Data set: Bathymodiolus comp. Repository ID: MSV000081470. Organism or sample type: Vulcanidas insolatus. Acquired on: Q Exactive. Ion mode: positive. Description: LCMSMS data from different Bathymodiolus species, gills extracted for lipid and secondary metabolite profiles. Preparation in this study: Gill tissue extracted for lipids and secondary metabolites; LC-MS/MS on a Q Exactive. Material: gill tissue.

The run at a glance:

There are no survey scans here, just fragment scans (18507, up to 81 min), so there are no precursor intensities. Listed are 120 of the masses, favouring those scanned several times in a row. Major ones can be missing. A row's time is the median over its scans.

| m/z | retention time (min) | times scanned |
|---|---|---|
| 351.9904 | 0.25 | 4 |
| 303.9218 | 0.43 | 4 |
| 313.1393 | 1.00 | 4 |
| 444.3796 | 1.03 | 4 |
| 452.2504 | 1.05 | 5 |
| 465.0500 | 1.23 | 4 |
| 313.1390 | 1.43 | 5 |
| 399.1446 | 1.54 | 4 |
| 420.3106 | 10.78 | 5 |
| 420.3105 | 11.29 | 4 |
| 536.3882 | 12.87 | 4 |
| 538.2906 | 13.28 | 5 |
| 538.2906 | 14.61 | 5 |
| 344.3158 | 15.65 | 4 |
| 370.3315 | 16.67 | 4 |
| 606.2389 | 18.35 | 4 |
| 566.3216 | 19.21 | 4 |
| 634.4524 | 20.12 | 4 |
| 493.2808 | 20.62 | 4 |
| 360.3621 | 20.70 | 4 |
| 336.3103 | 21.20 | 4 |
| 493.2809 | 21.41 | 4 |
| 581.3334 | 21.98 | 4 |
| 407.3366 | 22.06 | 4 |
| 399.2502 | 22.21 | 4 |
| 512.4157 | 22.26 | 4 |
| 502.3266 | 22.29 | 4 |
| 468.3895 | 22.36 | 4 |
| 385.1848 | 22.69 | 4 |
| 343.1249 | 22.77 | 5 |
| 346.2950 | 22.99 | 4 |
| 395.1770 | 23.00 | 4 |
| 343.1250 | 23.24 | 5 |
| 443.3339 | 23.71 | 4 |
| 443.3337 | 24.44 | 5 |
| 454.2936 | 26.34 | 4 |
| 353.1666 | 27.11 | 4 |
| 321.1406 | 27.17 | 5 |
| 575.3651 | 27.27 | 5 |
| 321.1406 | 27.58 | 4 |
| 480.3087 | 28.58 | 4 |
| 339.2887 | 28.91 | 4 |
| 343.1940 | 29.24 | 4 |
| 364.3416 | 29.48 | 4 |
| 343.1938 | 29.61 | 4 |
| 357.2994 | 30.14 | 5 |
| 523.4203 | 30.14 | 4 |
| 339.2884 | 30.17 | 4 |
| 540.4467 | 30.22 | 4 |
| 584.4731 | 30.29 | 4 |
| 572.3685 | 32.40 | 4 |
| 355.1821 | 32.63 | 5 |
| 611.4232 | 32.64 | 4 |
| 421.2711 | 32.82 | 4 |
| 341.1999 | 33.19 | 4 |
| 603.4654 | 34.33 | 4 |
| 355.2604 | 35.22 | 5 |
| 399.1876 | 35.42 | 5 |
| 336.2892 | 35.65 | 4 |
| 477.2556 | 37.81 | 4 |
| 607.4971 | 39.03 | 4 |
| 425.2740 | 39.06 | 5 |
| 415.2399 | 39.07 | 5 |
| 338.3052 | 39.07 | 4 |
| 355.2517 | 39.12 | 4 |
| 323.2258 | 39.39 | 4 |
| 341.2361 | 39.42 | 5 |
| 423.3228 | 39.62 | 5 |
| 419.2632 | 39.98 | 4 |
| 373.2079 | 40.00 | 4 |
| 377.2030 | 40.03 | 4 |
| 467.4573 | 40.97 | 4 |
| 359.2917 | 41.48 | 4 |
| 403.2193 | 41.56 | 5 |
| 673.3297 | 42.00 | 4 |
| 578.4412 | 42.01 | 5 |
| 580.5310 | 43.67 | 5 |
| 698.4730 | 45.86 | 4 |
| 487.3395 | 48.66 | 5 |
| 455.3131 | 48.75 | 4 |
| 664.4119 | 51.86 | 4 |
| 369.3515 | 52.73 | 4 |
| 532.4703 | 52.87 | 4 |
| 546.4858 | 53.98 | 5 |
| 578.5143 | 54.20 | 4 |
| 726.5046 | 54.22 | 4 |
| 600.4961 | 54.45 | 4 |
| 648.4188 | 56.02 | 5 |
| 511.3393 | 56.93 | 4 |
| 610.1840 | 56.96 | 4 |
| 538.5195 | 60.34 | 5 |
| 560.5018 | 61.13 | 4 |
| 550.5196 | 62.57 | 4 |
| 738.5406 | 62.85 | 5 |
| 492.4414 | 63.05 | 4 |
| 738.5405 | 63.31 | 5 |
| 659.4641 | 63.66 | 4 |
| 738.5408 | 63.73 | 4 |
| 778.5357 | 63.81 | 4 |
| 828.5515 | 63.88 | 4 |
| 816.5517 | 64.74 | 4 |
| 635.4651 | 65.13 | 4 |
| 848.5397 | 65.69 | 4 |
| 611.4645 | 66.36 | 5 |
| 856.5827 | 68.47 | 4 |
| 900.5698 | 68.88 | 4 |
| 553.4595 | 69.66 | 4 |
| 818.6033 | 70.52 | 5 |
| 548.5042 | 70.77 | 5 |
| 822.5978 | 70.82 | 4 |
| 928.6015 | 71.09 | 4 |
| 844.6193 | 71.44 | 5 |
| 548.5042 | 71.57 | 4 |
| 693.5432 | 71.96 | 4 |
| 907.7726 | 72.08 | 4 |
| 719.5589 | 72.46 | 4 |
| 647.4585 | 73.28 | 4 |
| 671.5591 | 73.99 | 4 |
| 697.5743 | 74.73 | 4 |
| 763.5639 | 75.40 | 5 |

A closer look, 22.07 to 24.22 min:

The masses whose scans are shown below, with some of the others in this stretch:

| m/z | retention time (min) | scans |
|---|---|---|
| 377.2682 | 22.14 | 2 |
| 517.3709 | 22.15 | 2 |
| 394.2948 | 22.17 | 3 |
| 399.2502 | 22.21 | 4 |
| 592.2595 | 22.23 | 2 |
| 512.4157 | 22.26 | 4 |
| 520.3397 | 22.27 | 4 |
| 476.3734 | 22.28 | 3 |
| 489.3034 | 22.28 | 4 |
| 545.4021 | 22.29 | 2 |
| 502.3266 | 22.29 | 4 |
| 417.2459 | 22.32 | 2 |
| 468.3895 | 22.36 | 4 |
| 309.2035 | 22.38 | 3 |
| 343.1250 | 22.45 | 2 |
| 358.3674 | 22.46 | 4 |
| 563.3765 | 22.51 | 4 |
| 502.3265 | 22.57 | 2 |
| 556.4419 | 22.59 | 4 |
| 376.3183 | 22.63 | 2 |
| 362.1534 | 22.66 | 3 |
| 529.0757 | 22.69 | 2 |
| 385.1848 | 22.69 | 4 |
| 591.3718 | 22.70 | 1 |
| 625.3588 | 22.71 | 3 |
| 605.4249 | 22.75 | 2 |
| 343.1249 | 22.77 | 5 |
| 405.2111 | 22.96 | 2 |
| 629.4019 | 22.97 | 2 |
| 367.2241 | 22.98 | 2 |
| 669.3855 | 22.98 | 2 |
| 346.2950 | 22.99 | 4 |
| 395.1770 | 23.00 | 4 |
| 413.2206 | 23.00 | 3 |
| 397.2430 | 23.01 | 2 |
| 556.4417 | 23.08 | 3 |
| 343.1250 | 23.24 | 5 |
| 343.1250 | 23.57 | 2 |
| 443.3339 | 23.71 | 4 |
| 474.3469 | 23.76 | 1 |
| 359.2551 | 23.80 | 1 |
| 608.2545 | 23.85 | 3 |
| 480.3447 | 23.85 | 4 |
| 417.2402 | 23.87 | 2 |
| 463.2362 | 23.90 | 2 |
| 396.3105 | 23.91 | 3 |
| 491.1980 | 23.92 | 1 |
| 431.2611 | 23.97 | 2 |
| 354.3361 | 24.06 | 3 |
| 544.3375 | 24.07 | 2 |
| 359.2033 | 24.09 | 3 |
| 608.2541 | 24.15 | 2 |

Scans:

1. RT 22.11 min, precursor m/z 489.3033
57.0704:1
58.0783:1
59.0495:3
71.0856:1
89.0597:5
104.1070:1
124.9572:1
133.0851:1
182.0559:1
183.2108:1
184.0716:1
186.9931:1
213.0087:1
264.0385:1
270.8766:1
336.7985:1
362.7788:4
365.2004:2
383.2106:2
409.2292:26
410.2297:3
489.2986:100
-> Fragments with one fitting formula: 89.0597 C4H9O2+, 59.0495 C3H7O+. Commonly read as 89.0597 (polyethylene glycol unit), though other structures fit.

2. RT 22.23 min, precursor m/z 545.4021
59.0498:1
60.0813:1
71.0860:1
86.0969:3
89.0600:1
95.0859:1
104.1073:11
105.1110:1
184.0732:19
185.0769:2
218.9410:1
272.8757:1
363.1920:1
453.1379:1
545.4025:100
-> Fragments with one fitting formula: 104.1073 C5H14NO+, 89.0600 C4H9O2+, 86.0969 C5H12N+. Commonly read as 104.1073 (choline), though other structures fit.

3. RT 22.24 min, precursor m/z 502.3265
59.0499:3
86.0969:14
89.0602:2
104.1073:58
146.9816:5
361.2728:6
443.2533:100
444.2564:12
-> Likely formula C24H50NO6P ([M+Na]+, ion C24H50NNaO6P+). Estimated probability 0.94.
Assigned peaks:
  86.0969 = C5H12N+
  104.1073 = C5H14NO+
  146.9816 = C2H5NaO4P+
  443.2533 = C21H41NaO6P+ (C3H9N lost)

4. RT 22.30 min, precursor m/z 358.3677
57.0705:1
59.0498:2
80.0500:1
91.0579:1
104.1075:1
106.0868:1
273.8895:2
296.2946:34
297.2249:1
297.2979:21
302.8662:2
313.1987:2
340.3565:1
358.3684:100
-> The ion is C22H48NO2+.

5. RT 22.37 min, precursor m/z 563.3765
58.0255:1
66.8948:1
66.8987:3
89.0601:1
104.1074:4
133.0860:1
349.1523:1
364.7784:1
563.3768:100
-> The ion is C27H56NaO10+. This ion alone may not settle the call.

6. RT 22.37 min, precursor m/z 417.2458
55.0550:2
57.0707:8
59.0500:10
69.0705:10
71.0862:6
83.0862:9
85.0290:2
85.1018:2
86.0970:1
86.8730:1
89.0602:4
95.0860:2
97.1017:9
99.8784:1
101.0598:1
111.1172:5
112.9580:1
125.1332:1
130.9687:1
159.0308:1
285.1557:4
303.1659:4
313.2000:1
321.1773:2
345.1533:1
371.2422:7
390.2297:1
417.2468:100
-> Losses from the precursor: CH2O2 to 371.2422. Fragments with one fitting formula: 125.1332 C9H17+, 111.1172 C8H15+, 101.0598 C5H9O2+, 97.1017 C7H13+, 95.0860 C7H11+, 89.0602 C4H9O2+, 86.0970 C5H12N+, 85.1018 C6H13+, 85.0290 C4H5O2+, 83.0862 C6H11+, 71.0862 C5H11+, 69.0705 C5H9+. Commonly read as 89.0602 (polyethylene glycol unit), though other structures fit.

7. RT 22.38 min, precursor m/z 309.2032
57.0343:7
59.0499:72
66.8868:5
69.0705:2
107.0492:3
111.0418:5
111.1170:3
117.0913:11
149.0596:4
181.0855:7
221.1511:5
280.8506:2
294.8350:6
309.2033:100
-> [M+Na]+ of C16H30O4; best candidate, uncertain: 2,2,4-Trimethyl-1,3-pentadienol diisobutyrate, CC(C)C(=O)OCC(C)(C)C(OC(=O)C(C)C)C(C)C. Estimated probability 0.52.
Possible structures for C16H30O4 [M+Na]+ (probability):
  2,2,4-Trimethyl-1,3-pentadienol diisobutyrate, CC(C)C(=O)OCC(C)(C)C(OC(=O)C(C)C)C(C)C, p=52%
  not listed, p=48%
Assigned peaks:
  57.0343 = C3H5O+
  59.0499 = C3H7O+
  111.0418 = C4H8NaO2+
  111.1170 = C8H15+
  117.0913 = C6H13O2+
  221.1511 = C12H22NaO2+ (C4H8O2 lost)
  309.2033 = C16H30NaO4+ precursor

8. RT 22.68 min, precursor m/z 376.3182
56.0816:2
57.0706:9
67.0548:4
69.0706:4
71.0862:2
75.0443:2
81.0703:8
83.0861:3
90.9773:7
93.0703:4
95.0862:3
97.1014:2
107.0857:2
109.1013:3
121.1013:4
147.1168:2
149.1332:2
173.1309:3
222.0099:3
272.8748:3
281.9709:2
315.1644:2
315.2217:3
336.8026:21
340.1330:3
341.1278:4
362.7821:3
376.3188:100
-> The ion is C22H43NNaO2+. This ion alone may not settle the call.

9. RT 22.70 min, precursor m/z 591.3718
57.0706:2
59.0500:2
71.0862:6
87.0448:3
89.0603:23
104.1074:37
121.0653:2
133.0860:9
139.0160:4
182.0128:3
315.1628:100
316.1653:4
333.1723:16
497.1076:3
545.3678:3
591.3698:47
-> Fragments with one fitting formula: 133.0860 C6H13O3+, 104.1074 C5H14NO+, 89.0603 C4H9O2+, 71.0862 C5H11+. Commonly read as 104.1074 (choline), 89.0603 (polyethylene glycol unit), though other structures fit.

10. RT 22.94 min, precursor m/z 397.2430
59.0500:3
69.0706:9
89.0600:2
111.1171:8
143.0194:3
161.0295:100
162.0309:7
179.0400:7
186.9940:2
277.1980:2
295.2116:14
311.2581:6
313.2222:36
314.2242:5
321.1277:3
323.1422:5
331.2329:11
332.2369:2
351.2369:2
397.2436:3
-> Fragments with one fitting formula: 111.1171 C8H15+, 69.0706 C5H9+.

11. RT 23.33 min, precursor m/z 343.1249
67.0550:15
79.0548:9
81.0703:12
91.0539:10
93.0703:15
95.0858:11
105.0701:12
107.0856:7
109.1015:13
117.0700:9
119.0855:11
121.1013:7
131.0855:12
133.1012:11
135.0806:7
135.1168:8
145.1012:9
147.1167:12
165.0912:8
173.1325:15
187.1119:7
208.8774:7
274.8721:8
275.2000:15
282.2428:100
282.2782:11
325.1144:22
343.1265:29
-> Losses from the precursor: H2O to 325.1144. Fragments with one fitting formula: 145.1012 C11H13+, 135.1168 C10H15+, 135.0806 C9H11O+, 133.1012 C10H13+, 131.0855 C10H11+, 121.1013 C9H13+, 119.0855 C9H11+, 117.0700 C9H9+, 109.1015 C8H13+, 107.0856 C8H11+, 105.0701 C8H9+, 95.0858 C7H11+, 93.0703 C7H9+, 81.0703 C6H9+, 79.0548 C6H7+, 67.0550 C5H7+.

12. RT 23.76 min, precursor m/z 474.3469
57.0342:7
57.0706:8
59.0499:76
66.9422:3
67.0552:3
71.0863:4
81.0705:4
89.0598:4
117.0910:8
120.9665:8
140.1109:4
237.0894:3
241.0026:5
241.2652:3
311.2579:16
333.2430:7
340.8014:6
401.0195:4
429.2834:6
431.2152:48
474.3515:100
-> Fragments with one fitting formula: 117.0910 C6H13O2+, 89.0598 C4H9O2+, 81.0705 C6H9+, 71.0863 C5H11+, 57.0706 C4H9+.

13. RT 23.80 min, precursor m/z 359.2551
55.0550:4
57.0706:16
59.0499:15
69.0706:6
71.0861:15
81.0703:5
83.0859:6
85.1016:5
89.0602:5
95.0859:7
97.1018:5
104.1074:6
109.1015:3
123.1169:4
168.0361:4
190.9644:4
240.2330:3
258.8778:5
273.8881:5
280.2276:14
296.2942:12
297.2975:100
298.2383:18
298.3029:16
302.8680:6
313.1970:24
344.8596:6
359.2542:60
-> Fragments with one fitting formula: 104.1074 C5H14NO+, 97.1018 C7H13+, 95.0859 C7H11+, 83.0859 C6H11+, 81.0703 C6H9+, 71.0861 C5H11+, 69.0706 C5H9+, 59.0499 C3H7O+, 57.0706 C4H9+.

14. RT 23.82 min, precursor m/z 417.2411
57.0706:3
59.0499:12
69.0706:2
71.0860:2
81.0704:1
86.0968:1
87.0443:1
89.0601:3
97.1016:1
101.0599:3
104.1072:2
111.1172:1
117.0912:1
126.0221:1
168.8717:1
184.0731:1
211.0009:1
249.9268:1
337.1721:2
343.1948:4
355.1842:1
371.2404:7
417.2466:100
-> Fragments with one fitting formula: 117.0912 C6H13O2+, 111.1172 C8H15+, 104.1072 C5H14NO+, 101.0599 C5H9O2+, 97.1016 C7H13+, 89.0601 C4H9O2+, 87.0443 C4H7O2+, 86.0968 C5H12N+, 81.0704 C6H9+, 71.0860 C5H11+, 69.0706 C5H9+. Commonly read as 104.1072 (choline), 89.0601 (polyethylene glycol unit), though other structures fit.

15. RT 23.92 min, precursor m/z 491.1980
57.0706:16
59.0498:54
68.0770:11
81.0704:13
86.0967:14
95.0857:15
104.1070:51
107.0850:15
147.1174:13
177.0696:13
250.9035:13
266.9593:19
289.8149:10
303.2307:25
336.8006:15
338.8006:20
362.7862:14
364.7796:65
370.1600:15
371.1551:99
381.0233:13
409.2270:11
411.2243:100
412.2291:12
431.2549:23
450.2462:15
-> Fragments with one fitting formula: 147.1174 C11H15+, 104.1070 C5H14NO+, 95.0857 C7H11+, 86.0967 C5H12N+, 81.0704 C6H9+, 59.0498 C3H7O+. Commonly read as 104.1070 (choline), though other structures fit.

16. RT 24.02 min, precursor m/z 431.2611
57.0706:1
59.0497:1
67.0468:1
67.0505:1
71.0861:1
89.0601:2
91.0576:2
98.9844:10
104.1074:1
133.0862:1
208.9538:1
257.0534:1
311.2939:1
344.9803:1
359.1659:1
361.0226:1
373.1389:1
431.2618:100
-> Likely formula C20H40O8 ([M+Na]+, ion C20H40NaO8+). This ion alone may not settle the call. Estimated probability 0.87.
Assigned peaks:
  57.0706 = C4H9+
  59.0497 = C3H7O+
  71.0861 = C5H11+
  89.0601 = C4H9O2+
  133.0862 = C6H13O3+
  431.2618 = C20H40NaO8+ precursor

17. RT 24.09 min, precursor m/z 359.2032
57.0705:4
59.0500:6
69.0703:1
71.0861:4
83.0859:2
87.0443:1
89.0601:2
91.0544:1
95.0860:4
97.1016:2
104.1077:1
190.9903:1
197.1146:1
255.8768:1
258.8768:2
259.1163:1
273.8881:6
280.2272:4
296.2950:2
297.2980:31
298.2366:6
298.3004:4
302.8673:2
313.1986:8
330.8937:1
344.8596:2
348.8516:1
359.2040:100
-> Losses from the precursor: CH2O2 to 313.1986. Fragments with one fitting formula: 97.1016 C7H13+, 95.0860 C7H11+, 89.0601 C4H9O2+, 83.0859 C6H11+, 71.0861 C5H11+, 57.0705 C4H9+.

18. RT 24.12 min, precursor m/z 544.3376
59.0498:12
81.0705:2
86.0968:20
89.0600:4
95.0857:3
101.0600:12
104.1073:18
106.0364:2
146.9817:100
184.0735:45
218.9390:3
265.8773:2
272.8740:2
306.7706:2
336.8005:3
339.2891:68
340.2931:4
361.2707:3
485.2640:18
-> Likely the lipid LPC 18:1 (C26H52NO7P, [M+Na]+). Estimated probability 0.79.
Assigned peaks:
  59.0498 = C3H7O+
  86.0968 = C5H12N+
  101.0600 = C5H9O2+
  104.1073 = C5H14NO+
  146.9817 = C2H5NaO4P+
  339.2891 = C19H40NaO3+
  485.2640 = C23H43NaO7P+ (C3H9N lost)

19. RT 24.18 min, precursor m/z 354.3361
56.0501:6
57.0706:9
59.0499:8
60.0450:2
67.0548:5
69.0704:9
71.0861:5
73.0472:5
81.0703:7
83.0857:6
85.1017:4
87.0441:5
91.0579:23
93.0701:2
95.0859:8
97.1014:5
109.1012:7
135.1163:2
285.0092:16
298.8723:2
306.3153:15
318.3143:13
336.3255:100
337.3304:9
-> The ion is C22H44NO2+.

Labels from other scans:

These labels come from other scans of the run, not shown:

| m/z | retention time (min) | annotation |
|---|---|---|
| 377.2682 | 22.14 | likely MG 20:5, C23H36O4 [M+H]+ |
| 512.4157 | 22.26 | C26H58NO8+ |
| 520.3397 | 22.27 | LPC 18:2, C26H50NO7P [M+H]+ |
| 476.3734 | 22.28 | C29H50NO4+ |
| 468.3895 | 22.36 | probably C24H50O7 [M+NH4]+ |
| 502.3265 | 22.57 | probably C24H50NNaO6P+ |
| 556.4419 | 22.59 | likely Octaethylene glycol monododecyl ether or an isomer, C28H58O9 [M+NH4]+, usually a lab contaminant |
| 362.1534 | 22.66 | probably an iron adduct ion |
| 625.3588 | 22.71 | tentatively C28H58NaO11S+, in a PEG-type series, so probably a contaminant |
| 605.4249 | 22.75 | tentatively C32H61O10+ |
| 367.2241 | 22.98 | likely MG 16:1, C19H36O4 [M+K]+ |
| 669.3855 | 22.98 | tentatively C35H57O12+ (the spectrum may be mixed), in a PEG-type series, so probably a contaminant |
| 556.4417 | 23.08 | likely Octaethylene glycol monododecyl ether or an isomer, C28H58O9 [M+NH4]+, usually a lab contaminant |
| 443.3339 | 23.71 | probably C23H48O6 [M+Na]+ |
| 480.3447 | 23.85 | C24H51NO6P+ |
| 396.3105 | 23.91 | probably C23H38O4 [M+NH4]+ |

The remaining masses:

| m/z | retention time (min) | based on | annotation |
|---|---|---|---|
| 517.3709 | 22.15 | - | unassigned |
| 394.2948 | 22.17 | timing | probably [M+NH4]+ of the molecule that gives 377.2682 (likely MG 20:5) |
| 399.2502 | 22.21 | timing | probably [M+Na]+ of the molecule that gives 377.2682 (likely MG 20:5) |
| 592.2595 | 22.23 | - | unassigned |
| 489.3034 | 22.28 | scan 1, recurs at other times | unassigned (perhaps background, or a peak's tail) |
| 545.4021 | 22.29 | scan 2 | unassigned |
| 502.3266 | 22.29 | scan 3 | probably C24H50NO6P [M+Na]+ |
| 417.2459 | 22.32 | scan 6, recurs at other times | unassigned (perhaps background, or a peak's tail) |
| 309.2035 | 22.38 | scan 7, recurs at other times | tentatively 2,2,4-Trimethyl-1,3-pentadienol diisobutyrate, C16H30O4 [M+Na]+, usually a lab contaminant (perhaps background, or a peak's tail) |
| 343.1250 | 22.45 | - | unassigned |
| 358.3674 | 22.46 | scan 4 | probably C22H48NO2+ |
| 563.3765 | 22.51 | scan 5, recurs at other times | probably C27H56NaO10+ (perhaps background, or a peak's tail) |
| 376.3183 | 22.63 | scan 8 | probably C22H43NNaO2+ |
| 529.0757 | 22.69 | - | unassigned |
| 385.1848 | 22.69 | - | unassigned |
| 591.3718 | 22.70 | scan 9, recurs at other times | unassigned (perhaps background, or a peak's tail) |
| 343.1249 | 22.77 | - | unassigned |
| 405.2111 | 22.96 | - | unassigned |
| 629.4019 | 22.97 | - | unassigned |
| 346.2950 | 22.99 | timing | probably [M+NH4]+ of the molecule that gives 367.2241 (likely MG 16:1) |
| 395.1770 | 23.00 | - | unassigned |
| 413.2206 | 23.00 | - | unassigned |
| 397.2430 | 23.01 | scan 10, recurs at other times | unassigned (perhaps background, or a peak's tail) |
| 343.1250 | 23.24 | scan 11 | unassigned |
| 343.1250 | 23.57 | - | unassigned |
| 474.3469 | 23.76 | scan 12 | unassigned |
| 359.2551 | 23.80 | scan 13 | unassigned |
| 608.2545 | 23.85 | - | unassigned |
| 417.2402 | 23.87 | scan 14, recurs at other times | unassigned (perhaps background, or a peak's tail) |
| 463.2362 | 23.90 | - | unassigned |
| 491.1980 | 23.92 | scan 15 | unassigned |
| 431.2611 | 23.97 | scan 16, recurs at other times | probably C20H40O8 [M+Na]+ (perhaps background, or a peak's tail) |
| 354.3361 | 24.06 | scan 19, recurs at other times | probably C22H44NO2+ (perhaps background, or a peak's tail) |
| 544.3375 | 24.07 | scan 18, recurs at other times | likely LPC 18:1, C26H52NO7P [M+Na]+ (perhaps background, or a peak's tail) |
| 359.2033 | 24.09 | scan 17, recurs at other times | unassigned (perhaps background, or a peak's tail) |
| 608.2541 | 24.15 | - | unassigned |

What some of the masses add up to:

- At 22.14 min, 3 masses probably come from one molecule, likely MG 20:5 (C23H36O4): 377.2682 [M+H]+, 399.2502 [M+Na]+ and 394.2948 [M+NH4]+.
- At 22.98 min, 2 masses probably come from one molecule, likely MG 16:1 (C19H36O4): 367.2241 [M+K]+ and 346.2950 [M+NH4]+.